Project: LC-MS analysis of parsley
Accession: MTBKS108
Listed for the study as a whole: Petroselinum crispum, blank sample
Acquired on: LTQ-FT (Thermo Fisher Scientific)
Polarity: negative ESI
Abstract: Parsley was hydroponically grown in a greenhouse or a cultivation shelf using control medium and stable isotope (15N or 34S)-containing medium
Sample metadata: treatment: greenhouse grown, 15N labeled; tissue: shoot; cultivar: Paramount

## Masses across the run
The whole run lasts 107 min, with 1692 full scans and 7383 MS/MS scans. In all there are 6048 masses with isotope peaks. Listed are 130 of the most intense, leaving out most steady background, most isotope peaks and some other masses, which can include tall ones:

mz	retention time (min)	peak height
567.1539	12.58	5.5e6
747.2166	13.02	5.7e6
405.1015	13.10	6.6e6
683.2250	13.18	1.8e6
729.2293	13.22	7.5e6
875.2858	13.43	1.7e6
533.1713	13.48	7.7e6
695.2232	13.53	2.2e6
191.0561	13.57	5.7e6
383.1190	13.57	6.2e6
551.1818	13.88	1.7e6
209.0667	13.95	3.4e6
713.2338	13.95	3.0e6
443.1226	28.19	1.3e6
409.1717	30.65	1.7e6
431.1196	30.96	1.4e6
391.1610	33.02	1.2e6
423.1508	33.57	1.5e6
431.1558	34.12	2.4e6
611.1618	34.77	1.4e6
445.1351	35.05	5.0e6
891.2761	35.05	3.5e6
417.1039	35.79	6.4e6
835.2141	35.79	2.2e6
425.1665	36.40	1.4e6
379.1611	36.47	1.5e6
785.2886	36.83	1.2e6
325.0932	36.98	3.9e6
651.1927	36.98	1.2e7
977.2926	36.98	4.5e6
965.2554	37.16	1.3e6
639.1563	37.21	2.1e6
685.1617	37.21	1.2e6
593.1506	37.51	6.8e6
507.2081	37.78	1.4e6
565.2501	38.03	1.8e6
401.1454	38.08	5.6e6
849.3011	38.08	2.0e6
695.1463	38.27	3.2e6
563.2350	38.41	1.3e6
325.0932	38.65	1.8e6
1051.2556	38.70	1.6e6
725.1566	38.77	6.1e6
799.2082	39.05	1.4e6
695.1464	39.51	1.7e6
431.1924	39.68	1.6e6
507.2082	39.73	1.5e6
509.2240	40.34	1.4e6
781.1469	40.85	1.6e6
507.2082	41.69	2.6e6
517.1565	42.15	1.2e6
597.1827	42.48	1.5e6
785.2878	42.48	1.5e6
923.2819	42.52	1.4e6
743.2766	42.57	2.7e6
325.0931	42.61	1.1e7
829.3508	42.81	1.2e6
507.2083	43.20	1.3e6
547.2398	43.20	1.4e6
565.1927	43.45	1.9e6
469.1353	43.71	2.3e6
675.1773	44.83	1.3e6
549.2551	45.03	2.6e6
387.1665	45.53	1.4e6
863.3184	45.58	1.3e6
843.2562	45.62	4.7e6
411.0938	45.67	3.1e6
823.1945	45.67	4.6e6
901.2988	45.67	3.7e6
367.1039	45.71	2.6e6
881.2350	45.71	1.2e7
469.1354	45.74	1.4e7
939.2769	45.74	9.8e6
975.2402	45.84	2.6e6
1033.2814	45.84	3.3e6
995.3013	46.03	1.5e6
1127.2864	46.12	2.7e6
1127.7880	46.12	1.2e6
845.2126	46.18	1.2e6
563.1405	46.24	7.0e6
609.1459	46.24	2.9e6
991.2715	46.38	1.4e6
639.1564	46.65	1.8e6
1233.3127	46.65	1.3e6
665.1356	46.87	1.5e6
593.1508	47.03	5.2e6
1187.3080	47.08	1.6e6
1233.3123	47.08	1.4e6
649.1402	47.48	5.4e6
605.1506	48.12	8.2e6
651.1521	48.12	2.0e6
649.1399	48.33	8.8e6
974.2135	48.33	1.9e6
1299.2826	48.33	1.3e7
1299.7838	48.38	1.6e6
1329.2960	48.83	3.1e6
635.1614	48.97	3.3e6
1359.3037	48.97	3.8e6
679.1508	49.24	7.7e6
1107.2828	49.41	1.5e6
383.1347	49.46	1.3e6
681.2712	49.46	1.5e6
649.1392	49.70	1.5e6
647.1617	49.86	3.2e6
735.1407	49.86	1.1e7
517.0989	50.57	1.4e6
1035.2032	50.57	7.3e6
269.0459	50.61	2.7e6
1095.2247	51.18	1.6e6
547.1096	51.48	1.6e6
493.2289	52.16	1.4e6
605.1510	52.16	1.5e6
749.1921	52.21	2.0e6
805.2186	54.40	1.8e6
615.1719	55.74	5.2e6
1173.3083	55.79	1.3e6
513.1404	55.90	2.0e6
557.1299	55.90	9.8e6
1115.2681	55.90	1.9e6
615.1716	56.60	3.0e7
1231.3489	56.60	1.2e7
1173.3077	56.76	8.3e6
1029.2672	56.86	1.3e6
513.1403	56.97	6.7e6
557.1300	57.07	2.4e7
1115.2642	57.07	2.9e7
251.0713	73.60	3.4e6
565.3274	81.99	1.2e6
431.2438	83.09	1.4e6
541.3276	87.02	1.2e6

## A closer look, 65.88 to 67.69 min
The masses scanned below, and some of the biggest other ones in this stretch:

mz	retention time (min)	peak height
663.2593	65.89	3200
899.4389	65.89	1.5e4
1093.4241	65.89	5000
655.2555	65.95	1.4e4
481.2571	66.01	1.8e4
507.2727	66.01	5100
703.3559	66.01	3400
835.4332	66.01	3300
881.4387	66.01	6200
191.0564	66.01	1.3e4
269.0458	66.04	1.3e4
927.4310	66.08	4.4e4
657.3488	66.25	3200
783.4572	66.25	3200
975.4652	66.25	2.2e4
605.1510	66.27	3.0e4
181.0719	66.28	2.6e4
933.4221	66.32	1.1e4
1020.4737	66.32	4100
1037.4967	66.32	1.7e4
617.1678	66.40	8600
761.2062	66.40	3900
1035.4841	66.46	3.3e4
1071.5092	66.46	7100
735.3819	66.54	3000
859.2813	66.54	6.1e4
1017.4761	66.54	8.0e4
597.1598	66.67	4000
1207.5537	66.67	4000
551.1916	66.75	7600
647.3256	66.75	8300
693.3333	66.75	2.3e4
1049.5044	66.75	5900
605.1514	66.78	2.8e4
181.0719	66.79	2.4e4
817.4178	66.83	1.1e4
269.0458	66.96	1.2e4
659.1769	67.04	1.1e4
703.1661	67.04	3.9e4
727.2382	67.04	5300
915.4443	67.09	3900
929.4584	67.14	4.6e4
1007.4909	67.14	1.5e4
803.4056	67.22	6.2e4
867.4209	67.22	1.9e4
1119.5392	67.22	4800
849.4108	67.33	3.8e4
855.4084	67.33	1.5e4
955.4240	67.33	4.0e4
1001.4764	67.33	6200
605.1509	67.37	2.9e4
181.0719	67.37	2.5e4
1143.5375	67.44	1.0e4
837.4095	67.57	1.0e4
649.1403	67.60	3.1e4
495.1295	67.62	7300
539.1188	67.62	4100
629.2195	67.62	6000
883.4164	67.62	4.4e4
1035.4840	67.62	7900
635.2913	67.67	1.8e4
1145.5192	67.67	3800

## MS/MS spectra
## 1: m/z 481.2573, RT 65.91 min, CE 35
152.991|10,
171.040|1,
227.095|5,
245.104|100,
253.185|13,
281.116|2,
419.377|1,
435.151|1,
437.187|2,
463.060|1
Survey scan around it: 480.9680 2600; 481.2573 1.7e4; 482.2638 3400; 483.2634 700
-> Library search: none. Tentative formulas, best first: C23H38N4O5P- 0.36.

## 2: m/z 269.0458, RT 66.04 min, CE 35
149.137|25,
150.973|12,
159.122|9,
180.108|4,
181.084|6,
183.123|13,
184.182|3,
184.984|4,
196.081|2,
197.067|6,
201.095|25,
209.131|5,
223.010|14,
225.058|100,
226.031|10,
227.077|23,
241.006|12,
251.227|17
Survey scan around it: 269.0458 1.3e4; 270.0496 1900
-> Best ion formula, uncertain: C15H9O5-.

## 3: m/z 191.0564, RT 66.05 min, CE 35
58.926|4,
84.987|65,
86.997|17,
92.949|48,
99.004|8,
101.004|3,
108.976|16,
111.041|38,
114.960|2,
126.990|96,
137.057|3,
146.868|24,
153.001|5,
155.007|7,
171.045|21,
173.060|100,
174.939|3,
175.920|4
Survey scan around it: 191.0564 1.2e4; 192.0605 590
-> Best ion formula, uncertain: C7H11O6-. This scan alone may not settle the call. Some main peaks are unassigned, so the spectrum may be mixed.

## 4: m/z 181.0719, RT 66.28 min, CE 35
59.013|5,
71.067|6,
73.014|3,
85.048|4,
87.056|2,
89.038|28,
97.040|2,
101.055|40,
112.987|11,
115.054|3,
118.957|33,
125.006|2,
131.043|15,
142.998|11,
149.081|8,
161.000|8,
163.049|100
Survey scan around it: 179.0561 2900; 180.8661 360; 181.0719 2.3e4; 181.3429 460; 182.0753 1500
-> Best ion formula, uncertain: C6H13O6-. This scan alone may not settle the call. Some main peaks are unassigned, so the spectrum may be mixed.

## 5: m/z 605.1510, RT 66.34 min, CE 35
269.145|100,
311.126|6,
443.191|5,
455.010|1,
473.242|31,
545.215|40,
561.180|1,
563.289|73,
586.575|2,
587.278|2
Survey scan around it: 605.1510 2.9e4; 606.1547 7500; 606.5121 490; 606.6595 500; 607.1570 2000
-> Best ion formula, uncertain: C28H29O15-. This scan alone may not settle the call. Some main peaks are unassigned, so the spectrum may be mixed.

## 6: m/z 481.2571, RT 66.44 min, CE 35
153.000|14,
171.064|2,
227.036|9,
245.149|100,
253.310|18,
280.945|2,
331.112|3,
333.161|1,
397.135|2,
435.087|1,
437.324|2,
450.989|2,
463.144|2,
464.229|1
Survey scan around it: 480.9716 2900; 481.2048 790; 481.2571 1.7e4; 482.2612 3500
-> Best ion formula, uncertain: C22H42O9P-. This scan alone may not settle the call. Some main peaks are unassigned, so the spectrum may be mixed.

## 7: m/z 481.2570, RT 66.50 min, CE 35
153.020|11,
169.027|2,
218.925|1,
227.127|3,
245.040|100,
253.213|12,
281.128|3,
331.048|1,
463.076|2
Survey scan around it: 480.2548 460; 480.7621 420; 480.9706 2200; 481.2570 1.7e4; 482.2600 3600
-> Best ion formula, uncertain: C22H42O9P-.

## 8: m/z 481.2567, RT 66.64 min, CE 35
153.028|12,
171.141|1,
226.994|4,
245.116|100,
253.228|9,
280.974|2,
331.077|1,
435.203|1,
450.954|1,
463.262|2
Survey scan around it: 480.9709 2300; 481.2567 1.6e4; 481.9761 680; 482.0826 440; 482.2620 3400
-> Tentatively the lipid LPG 16:1 (C22H43O9P, [M-H]-). This scan alone may not settle the call.
Peaks: 245.116 C8H22O6P-

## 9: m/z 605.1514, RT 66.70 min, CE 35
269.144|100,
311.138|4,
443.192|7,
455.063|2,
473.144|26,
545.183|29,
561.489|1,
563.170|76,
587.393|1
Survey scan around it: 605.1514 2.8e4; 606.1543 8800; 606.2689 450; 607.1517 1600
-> Best ion formula, uncertain: C28H29O15-. This scan alone may not settle the call. Some main peaks are unassigned, so the spectrum may be mixed.

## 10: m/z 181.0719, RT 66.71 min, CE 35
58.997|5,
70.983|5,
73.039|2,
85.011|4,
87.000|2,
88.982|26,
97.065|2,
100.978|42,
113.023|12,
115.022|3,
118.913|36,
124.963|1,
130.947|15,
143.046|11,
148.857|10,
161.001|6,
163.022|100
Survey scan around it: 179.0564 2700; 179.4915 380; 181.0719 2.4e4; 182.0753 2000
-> Best ion formula, uncertain: C6H13O6-. This scan alone may not settle the call. Some main peaks are unassigned, so the spectrum may be mixed.

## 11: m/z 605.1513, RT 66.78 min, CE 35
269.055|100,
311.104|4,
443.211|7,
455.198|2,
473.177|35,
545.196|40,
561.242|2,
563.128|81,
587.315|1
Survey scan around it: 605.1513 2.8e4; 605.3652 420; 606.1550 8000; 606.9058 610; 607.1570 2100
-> Composition C28H29O15-; not identified further. This scan alone may not settle the call. Some main peaks are unassigned, so the spectrum may be mixed.

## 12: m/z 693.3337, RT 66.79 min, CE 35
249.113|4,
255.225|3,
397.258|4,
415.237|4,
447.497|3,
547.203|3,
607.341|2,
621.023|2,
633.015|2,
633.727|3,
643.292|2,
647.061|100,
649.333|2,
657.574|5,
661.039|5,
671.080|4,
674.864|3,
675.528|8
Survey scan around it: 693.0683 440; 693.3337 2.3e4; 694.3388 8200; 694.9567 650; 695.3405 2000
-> Best ion formula, uncertain: C32H53O16-. This scan alone may not settle the call. Some main peaks are unassigned, so the spectrum may be mixed.

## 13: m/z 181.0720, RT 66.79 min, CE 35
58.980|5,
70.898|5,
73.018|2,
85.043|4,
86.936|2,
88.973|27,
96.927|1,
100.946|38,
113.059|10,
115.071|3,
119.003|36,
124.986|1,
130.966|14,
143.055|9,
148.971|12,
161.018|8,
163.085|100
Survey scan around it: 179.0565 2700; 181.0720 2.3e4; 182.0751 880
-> Best ion formula, uncertain: C6H13O6-. This scan alone may not settle the call. Some main peaks are unassigned, so the spectrum may be mixed.

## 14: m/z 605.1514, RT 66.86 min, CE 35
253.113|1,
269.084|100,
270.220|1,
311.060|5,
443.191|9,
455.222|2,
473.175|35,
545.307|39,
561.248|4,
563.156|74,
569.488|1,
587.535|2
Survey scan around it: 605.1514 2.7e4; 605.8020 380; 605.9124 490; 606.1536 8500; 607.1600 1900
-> Best ion formula, uncertain: C28H29O15-. This scan alone may not settle the call. Some main peaks are unassigned, so the spectrum may be mixed.

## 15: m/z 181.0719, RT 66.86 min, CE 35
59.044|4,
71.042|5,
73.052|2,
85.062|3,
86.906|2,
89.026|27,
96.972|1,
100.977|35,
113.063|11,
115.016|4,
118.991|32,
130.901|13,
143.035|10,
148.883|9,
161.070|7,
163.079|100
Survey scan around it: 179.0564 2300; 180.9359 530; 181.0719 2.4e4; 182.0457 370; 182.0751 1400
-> Best ion formula, uncertain: C6H13O6-. Some main peaks are unassigned, so the spectrum may be mixed.

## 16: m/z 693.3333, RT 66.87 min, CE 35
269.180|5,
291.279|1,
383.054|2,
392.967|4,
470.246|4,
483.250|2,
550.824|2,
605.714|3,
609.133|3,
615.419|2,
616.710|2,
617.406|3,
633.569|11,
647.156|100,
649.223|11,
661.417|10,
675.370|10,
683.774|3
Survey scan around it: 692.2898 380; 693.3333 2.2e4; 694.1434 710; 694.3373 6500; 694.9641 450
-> Best ion formula, uncertain: C32H53O16-. This scan alone may not settle the call. Some main peaks are unassigned, so the spectrum may be mixed.

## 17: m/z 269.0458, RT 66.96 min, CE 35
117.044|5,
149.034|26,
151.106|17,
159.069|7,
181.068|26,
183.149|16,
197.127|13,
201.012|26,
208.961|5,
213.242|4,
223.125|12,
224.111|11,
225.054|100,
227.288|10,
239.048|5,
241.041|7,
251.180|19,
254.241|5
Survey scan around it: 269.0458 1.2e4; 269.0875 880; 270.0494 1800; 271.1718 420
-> Best ion formula, uncertain: C15H9O5-.

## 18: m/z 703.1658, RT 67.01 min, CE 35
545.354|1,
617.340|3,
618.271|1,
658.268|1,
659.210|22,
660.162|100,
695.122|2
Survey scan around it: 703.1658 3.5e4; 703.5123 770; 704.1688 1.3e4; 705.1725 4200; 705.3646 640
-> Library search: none. Tentative formulas, best first: C28H35N2O17S- 0.19. Mass differences fit HNCO to 660.162.

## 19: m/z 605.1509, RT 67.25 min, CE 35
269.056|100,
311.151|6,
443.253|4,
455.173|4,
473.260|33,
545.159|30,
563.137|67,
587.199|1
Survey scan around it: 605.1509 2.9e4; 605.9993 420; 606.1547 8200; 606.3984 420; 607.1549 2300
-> Composition C28H29O15-; not identified further. This scan alone may not settle the call. Some main peaks are unassigned, so the spectrum may be mixed.

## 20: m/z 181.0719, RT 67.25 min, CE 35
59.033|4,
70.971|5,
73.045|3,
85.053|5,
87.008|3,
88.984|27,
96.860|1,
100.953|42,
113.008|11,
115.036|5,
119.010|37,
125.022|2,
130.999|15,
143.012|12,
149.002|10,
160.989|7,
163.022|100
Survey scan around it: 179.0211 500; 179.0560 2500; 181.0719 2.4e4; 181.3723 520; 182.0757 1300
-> Best ion formula, uncertain: C6H13O6-. Some main peaks are unassigned, so the spectrum may be mixed.

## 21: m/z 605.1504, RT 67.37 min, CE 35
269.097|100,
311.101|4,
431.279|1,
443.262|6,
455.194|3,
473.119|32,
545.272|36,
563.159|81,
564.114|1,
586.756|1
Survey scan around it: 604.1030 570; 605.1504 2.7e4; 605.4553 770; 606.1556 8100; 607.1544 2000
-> Composition C28H29O15-; not identified further. This scan alone may not settle the call. Some main peaks are unassigned, so the spectrum may be mixed.

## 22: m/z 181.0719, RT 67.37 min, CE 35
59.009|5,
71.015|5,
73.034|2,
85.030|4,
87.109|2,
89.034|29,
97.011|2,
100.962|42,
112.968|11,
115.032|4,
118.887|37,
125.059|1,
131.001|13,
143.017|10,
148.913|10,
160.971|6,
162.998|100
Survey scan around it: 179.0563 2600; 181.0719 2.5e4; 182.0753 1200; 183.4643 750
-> Best ion formula, uncertain: C6H13O6-. This scan alone may not settle the call. Some main peaks are unassigned, so the spectrum may be mixed.

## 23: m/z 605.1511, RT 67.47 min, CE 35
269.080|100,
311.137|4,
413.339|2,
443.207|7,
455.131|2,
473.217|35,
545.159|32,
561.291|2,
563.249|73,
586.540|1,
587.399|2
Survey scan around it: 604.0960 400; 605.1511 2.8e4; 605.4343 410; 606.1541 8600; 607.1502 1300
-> Composition C28H29O15-; not identified further. This scan alone may not settle the call. Some main peaks are unassigned, so the spectrum may be mixed.

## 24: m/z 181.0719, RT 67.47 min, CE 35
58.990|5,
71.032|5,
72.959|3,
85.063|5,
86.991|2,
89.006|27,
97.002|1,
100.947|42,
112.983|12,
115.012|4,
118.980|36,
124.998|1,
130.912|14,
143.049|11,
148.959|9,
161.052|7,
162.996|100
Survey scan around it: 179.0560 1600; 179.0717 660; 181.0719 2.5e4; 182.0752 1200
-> Best ion formula, uncertain: C6H13O6-. This scan alone may not settle the call. Some main peaks are unassigned, so the spectrum may be mixed.

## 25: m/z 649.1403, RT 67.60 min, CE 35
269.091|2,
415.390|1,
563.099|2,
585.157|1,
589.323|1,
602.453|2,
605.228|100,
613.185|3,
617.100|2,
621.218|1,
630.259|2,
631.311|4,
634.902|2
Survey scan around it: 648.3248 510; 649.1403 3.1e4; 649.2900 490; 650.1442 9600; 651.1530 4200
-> Best ion formula, uncertain: C29H29O17-. This scan alone may not settle the call. Some main peaks are unassigned, so the spectrum may be mixed.

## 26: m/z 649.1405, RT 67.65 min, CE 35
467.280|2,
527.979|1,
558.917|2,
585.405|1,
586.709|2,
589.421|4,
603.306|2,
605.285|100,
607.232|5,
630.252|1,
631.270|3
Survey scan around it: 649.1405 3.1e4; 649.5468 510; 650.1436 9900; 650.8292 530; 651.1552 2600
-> Best ion formula, uncertain: C29H29O17-. This scan alone may not settle the call. Some main peaks are unassigned, so the spectrum may be mixed.

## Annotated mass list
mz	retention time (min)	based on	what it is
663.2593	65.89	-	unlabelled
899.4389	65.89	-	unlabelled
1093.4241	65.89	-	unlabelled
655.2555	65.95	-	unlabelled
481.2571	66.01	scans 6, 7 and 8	tentatively LPG 16:1, C22H43O9P [M-H]-
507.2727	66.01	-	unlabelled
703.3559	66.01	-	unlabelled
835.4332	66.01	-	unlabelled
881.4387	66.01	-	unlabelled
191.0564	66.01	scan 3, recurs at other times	tentatively C7H11O6- (the spectrum may be mixed) (perhaps background, or a peak's tail)
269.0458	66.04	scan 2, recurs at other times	tentatively C15H9O5- (perhaps background, or a peak's tail)
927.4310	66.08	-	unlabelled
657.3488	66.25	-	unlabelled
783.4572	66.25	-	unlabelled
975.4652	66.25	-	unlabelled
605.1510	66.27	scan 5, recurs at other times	tentatively C28H29O15- (the spectrum may be mixed) (perhaps background, or a peak's tail)
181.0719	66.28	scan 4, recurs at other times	tentatively C6H13O6- (the spectrum may be mixed) (perhaps background, or a peak's tail)
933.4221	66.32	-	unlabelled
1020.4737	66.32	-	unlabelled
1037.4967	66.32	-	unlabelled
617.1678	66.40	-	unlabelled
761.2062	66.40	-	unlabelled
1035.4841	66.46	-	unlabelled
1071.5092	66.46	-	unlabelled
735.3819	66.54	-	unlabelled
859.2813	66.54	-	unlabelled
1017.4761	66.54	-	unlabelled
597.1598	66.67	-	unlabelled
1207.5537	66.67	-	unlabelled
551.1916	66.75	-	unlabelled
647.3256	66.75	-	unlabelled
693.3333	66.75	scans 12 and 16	tentatively C32H53O16- (the spectrum may be mixed)
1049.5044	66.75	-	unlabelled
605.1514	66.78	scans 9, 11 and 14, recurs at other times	tentatively C28H29O15- (the spectrum may be mixed) (perhaps background, or a peak's tail)
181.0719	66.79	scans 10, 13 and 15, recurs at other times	tentatively C6H13O6- (the spectrum may be mixed) (perhaps background, or a peak's tail)
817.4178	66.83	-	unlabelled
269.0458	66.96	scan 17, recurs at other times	tentatively C15H9O5- (perhaps background, or a peak's tail)
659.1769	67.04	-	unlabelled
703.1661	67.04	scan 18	unlabelled
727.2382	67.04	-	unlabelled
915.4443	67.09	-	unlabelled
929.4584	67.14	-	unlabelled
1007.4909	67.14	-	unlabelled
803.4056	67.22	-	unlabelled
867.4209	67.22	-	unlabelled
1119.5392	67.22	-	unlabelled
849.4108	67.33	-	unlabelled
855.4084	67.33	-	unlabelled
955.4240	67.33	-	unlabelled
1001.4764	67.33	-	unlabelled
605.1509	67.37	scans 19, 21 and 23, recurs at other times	probably C28H29O15- (the spectrum may be mixed) (perhaps background, or a peak's tail)
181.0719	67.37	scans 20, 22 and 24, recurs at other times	tentatively C6H13O6- (the spectrum may be mixed) (perhaps background, or a peak's tail)
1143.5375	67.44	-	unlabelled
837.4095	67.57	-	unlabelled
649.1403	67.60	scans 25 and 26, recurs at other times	tentatively C29H29O17- (the spectrum may be mixed) (perhaps background, or a peak's tail)
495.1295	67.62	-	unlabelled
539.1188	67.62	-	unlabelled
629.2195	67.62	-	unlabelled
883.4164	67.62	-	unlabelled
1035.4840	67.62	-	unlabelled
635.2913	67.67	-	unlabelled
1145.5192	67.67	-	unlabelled